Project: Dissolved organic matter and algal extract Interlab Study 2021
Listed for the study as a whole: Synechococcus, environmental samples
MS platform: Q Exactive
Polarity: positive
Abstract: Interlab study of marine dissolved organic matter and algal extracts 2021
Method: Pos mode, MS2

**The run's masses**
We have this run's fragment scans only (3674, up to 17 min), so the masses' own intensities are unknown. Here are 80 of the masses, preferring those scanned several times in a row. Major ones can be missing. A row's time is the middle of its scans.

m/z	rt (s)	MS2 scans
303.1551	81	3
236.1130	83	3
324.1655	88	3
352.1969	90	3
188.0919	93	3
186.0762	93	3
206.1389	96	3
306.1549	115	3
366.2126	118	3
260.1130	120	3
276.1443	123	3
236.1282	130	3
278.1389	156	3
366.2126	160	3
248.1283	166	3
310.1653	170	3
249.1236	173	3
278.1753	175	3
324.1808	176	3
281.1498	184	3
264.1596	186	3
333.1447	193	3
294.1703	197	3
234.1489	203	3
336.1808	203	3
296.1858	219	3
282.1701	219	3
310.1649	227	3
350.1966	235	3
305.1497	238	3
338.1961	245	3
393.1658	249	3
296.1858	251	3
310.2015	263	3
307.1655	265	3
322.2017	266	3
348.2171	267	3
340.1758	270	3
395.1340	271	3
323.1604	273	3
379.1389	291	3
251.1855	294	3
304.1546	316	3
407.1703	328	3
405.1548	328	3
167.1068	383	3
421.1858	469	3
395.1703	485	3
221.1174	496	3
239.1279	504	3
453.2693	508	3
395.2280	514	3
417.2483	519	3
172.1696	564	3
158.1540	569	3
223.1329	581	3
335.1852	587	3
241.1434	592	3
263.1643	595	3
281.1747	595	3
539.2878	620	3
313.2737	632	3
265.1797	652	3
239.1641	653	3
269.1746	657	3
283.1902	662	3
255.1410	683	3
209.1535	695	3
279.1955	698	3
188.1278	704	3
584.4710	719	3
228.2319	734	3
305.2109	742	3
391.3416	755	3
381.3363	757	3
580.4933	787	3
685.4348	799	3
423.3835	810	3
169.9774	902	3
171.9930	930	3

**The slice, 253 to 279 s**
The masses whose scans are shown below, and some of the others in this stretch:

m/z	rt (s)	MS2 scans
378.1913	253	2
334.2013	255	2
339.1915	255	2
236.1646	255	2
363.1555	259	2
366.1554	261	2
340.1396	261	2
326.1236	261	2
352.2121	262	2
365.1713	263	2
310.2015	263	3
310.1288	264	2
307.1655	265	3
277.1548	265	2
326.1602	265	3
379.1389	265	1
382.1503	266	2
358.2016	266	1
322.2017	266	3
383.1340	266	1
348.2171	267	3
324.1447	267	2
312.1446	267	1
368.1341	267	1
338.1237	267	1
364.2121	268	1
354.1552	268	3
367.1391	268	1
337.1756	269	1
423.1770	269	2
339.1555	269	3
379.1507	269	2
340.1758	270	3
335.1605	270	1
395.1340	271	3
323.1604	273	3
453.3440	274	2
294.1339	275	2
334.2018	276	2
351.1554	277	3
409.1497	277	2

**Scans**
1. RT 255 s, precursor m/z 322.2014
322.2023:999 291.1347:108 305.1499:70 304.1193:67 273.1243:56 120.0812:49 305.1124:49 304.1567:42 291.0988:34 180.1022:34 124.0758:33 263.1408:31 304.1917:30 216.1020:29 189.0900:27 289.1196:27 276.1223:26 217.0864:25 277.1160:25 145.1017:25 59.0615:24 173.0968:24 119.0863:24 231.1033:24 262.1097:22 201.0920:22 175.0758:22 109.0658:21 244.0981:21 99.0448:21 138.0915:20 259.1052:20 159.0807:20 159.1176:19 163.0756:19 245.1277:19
Tentative composition C18H28NO4+.

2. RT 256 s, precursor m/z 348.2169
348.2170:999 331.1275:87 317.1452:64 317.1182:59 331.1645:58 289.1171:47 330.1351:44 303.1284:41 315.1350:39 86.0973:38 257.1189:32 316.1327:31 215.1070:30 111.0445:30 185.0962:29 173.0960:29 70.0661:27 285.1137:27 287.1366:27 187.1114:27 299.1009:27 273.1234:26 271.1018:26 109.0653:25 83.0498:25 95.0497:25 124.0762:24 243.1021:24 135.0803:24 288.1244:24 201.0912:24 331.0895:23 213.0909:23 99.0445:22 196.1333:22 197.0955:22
Tentative composition C20H30NO4+.

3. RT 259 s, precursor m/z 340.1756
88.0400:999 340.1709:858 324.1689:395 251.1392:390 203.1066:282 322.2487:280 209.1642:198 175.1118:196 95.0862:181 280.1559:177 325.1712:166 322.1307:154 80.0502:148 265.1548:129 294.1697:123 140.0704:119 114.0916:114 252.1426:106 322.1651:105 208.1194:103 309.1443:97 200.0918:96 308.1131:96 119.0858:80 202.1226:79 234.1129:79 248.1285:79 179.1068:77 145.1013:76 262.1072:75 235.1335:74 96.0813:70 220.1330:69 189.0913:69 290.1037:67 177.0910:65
Mass differences fit H2O to 322.1651, C2H4O2 to 280.1559. Low-mass fragments fit 145.1013 C11H13+, 119.0858 C9H11+, 114.0916 C6H12NO+, 96.0813 C6H10N+, 95.0862 C7H11+, 88.0400 C3H6NO2+, 80.0502 C5H6N+.

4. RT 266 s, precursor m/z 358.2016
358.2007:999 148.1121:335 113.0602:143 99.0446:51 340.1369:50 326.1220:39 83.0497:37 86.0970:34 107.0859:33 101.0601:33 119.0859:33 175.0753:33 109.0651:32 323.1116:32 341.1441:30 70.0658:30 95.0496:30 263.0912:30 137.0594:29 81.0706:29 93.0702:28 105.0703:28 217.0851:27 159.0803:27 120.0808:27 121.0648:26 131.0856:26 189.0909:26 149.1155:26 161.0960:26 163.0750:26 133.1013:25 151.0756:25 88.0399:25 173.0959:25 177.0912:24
Tentative composition C21H28NO4+.
Peak assignments: 358.2007 C21H28NO4+ precursor; 189.0909 C12H13O2+; 177.0912 C11H13O2+; 175.0753 C11H11O2+; 173.0959 C12H13O+; 163.0750 C10H11O2+; 161.0960 C11H13O+; 159.0803 C11H11O+; 151.0756 C9H11O2+; 148.1121 C10H14N+; 137.0594 C8H9O2+; 131.0856 C10H11+; 121.0648 C8H9O+; 120.0808 C8H10N+; 119.0859 C9H11+; 113.0602 C6H9O2+; 109.0651 C7H9O+; 107.0859 C8H11+; 105.0703 C8H9+; 101.0601 C5H9O2+; 99.0446 C5H7O2+; 95.0496 C6H7O+; 93.0702 C7H9+; 88.0399 C3H6NO2+; 86.0970 C5H12N+; 83.0497 C5H7O+; 81.0706 C6H9+; 70.0658 C4H8N+

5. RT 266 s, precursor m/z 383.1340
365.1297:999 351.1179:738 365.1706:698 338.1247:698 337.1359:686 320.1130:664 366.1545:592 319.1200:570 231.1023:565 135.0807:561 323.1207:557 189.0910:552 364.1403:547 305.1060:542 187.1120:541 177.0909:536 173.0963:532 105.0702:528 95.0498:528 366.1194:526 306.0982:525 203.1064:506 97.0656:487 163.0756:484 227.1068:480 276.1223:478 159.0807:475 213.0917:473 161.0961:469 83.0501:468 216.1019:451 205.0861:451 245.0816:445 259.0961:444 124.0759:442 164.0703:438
Likely formula C18H22O9 ([M+H]+, ion C18H23O9+).
Peak assignments: 245.0816 C14H13O4+; 231.1023 C14H15O3+; 227.1068 C15H15O2+; 213.0917 C14H13O2+; 205.0861 C12H13O3+; 203.1064 C13H15O2+; 189.0910 C12H13O2+; 187.1120 C13H15O+; 177.0909 C11H13O2+; 173.0963 C12H13O+; 163.0756 C10H11O2+; 161.0961 C11H13O+; 159.0807 C11H11O+; 135.0807 C9H11O+; 105.0702 C8H9+; 97.0656 C6H9O+; 95.0498 C6H7O+; 83.0501 C5H7O+

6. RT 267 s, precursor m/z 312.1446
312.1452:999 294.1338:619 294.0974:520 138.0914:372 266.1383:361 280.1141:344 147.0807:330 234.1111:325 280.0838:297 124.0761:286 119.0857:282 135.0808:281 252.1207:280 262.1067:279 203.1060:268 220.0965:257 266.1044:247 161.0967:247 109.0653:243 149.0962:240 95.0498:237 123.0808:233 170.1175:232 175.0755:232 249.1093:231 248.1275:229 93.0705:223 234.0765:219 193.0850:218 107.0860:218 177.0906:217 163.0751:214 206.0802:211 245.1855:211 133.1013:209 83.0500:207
Likely formula C15H21NO6 ([M+H]+, ion C15H22NO6+).
Peak assignments: 312.1452 C15H22NO6+ precursor; 294.1338 C15H20NO5+ loss of H2O; 234.0765 C12H12NO4+; 220.0965 C12H14NO3+ loss of C3H8O3; 177.0906 C11H13O2+; 175.0755 C11H11O2+; 170.1175 C9H16NO2+; 163.0751 C10H11O2+; 161.0967 C11H13O+; 149.0962 C10H13O+; 147.0807 C10H11O+; 138.0914 C8H12NO+; 135.0808 C9H11O+; 124.0761 C7H10NO+; 119.0857 C9H11+; 109.0653 C7H9O+; 107.0860 C8H11+; 95.0498 C6H7O+; 93.0705 C7H9+; 83.0500 C5H7O+

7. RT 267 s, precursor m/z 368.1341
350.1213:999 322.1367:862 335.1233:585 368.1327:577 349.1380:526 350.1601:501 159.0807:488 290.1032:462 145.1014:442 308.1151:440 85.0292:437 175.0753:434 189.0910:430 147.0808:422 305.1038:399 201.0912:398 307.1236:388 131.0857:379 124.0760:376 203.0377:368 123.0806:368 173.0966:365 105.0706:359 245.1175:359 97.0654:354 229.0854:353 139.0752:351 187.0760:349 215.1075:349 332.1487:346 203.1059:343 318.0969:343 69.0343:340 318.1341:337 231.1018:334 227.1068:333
Tentative composition C17H22NO8+. A better scan would help confirm this.
Peak assignments: 368.1327 C17H22NO8+ precursor; 305.1038 C16H17O6+ loss of CH5NO2; 290.1032 C15H16NO5+ loss of C2H6O3; 245.1175 C15H17O3+; 231.1018 C14H15O3+; 227.1068 C15H15O2+; 215.1075 C14H15O2+; 201.0912 C13H13O2+; 189.0910 C12H13O2+; 187.0760 C12H11O2+; 175.0753 C11H11O2+; 173.0966 C12H13O+; 159.0807 C11H11O+; 147.0808 C10H11O+; 145.1014 C11H13+; 139.0752 C8H11O2+; 131.0857 C10H11+; 105.0706 C8H9+; 97.0654 C6H9O+; 85.0292 C4H5O2+; 69.0343 C4H5O+

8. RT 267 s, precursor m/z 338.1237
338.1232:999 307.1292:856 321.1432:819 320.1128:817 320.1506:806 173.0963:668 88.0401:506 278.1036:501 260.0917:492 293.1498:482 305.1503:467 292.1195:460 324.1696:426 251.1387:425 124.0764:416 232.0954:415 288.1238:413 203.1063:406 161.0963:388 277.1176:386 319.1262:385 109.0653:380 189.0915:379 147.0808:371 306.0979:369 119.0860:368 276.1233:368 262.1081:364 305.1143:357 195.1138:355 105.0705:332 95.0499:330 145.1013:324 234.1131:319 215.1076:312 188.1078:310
Tentative composition C16H20NO7+. A better scan would help confirm this.
Peak assignments: 338.1232 C16H20NO7+ precursor; 320.1128 C16H18NO6+ loss of H2O; 306.0979 C15H16NO6+ loss of CH4O; 292.1195 C15H18NO5+ loss of CH2O2; 278.1036 C14H16NO5+ loss of C2H4O2; 276.1233 C15H18NO4+ loss of CH2O3; 262.1081 C14H16NO4+ loss of C2H4O3; 260.0917 C14H14NO4+ loss of C2H6O3; 234.1131 C13H16NO3+; 215.1076 C14H15O2+; 203.1063 C13H15O2+; 189.0915 C12H13O2+; 188.1078 C12H14NO+; 173.0963 C12H13O+; 161.0963 C11H13O+; 147.0808 C10H11O+; 145.1013 C11H13+; 124.0764 C7H10NO+; 119.0860 C9H11+; 109.0653 C7H9O+; 105.0705 C8H9+; 95.0499 C6H7O+; 88.0401 C3H6NO2+

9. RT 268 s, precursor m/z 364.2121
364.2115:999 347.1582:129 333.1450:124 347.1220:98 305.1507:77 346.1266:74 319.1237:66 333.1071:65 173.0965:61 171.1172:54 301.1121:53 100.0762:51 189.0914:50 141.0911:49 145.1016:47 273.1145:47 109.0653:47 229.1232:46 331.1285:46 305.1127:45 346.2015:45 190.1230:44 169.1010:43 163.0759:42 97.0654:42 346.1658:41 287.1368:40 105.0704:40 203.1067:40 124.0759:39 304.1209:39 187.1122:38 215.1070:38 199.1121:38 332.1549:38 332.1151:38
Tentative composition C20H30NO5+.
Peak assignments: 364.2115 C20H30NO5+ precursor; 346.2015 C20H28NO4+ loss of H2O; 229.1232 C15H17O2+; 215.1070 C14H15O2+; 203.1067 C13H15O2+; 199.1121 C14H15O+; 190.1230 C12H16NO+; 189.0914 C12H13O2+; 187.1122 C13H15O+; 173.0965 C12H13O+; 171.1172 C13H15+; 169.1010 C13H13+; 163.0759 C10H11O2+; 145.1016 C11H13+; 141.0911 C8H13O2+; 109.0653 C7H9O+; 105.0704 C8H9+; 97.0654 C6H9O+

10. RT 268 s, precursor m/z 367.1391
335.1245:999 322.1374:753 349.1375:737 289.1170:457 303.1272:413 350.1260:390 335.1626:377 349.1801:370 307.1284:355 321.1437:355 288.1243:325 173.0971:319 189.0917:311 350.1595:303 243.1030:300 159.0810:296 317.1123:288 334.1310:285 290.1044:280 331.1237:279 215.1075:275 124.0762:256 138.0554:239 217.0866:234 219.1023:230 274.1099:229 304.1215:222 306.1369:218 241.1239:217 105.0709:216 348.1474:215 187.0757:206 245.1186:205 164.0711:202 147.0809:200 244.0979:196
Composition C18H23O8+; not identified further. May be an in-source fragment.

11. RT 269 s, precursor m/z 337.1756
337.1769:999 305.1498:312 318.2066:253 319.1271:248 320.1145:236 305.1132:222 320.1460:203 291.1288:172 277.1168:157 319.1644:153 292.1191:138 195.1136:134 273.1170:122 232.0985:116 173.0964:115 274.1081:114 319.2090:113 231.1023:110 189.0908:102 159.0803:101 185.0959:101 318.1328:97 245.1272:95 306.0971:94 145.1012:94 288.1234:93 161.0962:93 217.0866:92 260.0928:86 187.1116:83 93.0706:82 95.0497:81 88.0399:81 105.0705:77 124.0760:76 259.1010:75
Tentative composition C17H25N2O5+. A better scan would help confirm this.
Peak assignments: 337.1769 C17H25N2O5+ precursor; 305.1498 C16H21N2O4+ loss of CH4O; 292.1191 C15H18NO5+ loss of C2H7N; 288.1234 C16H18NO4+; 274.1081 C15H16NO4+; 260.0928 C14H14NO4+; 232.0985 C13H14NO3+; 231.1023 C14H15O3+; 217.0866 C13H13O3+; 195.1136 C10H15N2O2+; 189.0908 C12H13O2+; 187.1116 C13H15O+; 185.0959 C13H13O+; 173.0964 C12H13O+; 161.0962 C11H13O+; 159.0803 C11H11O+; 145.1012 C11H13+; 124.0760 C7H10NO+; 105.0705 C8H9+; 95.0497 C6H7O+; 93.0706 C7H9+; 88.0399 C3H6NO2+

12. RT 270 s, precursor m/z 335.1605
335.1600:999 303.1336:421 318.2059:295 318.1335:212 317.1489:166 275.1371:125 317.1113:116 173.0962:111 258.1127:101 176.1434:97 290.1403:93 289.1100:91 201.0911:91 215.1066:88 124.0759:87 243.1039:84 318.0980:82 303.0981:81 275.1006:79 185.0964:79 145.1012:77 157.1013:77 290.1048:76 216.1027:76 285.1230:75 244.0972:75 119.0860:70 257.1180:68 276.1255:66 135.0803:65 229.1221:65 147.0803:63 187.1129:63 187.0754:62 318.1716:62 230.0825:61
Tentative composition C17H23N2O5+. A better scan would help confirm this.

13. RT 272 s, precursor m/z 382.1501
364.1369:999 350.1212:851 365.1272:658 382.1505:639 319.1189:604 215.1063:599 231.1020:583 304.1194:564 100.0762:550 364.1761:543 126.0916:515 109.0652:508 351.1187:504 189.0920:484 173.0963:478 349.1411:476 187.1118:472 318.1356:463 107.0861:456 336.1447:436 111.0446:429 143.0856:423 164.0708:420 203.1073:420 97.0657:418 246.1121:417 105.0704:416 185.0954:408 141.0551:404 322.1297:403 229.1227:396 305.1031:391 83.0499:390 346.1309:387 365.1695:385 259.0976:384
Likely calcium adduct ion: CaC13H27N4O5Na+.

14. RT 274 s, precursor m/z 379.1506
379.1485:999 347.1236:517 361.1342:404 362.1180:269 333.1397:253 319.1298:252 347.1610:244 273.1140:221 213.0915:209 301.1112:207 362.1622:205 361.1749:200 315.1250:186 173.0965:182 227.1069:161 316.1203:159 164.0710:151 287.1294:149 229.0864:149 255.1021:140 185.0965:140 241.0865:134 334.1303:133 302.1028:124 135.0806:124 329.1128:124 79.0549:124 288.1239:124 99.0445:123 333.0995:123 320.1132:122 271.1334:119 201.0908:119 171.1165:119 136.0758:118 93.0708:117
Mass differences fit CH3NO to 334.1303, C2H4O2 to 319.1298. Low-mass fragments fit 136.0758 C8H10NO+, 135.0806 C9H11O+, 99.0445 C5H7O2+, 93.0708 C7H9+, 79.0549 C6H7+.

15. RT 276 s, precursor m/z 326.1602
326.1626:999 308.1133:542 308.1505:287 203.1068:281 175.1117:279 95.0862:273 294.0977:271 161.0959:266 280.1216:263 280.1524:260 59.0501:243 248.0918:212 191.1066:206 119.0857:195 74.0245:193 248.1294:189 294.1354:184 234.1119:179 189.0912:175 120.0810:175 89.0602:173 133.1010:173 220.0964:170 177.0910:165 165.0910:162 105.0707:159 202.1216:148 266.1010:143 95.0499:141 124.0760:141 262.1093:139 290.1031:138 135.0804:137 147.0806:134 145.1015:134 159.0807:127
Likely formula C16H23NO6 ([M+H]+, ion C16H24NO6+).
Peak assignments: 326.1626 C16H24NO6+ precursor; 308.1505 C16H22NO5+ loss of H2O; 294.1354 C15H20NO5+ loss of CH4O; 248.1294 C14H18NO3+ loss of C2H6O3; 248.0918 C13H14NO4+; 203.1068 C13H15O2+; 191.1066 C12H15O2+; 189.0912 C12H13O2+; 177.0910 C11H13O2+; 175.1117 C12H15O+; 165.0910 C10H13O2+; 161.0959 C11H13O+; 159.0807 C11H11O+; 147.0806 C10H11O+; 145.1015 C11H13+; 135.0804 C9H11O+; 124.0760 C7H10NO+; 120.0810 C8H10N+; 119.0857 C9H11+; 105.0707 C8H9+; 95.0862 C7H11+; 95.0499 C6H7O+; 89.0602 C4H9O2+; 74.0245 C2H4NO2+; 59.0501 C3H7O+

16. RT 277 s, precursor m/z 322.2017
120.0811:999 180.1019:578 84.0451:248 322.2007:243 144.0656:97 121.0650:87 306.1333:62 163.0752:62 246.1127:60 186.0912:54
Likely formula C18H27NO4 ([M+H]+, ion C18H28NO4+). Class: Carboxylic acids and derivatives.
Peak assignments: 322.2007 C18H28NO4+ precursor; 180.1019 C10H14NO2+; 163.0752 C10H11O2+; 144.0656 C6H10NO3+; 121.0650 C8H9O+; 120.0811 C8H10N+; 84.0451 C4H6NO+

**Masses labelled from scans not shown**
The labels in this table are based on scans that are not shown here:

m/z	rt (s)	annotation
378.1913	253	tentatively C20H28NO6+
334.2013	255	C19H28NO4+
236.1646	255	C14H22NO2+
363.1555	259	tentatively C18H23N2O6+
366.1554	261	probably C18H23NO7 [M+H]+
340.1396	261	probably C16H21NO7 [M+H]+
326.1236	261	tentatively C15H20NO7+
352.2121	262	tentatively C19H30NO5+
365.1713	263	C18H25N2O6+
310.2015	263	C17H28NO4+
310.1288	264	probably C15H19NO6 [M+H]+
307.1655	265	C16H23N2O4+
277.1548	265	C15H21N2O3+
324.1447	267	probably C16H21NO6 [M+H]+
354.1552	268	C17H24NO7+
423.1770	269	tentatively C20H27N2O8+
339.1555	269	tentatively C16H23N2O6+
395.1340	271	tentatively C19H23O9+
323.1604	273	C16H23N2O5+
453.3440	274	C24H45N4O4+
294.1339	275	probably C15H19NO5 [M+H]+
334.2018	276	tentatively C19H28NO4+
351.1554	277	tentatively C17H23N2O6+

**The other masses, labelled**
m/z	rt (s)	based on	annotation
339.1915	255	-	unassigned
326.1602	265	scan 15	probably C16H23NO6 [M+H]+
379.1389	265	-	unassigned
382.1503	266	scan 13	probably a calcium adduct ion
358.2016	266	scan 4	tentatively C21H28NO4+
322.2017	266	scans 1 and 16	probably C18H27NO4 [M+H]+
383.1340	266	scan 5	probably C18H22O9 [M+H]+
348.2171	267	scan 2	tentatively C20H30NO4+
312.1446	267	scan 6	probably C15H21NO6 [M+H]+
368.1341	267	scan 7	tentatively C17H22NO8+
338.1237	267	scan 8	tentatively C16H20NO7+
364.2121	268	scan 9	tentatively C20H30NO5+
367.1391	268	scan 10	probably C18H23O8+
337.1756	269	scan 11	tentatively C17H25N2O5+
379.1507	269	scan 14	unassigned
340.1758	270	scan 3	unassigned
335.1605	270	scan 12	tentatively C17H23N2O5+
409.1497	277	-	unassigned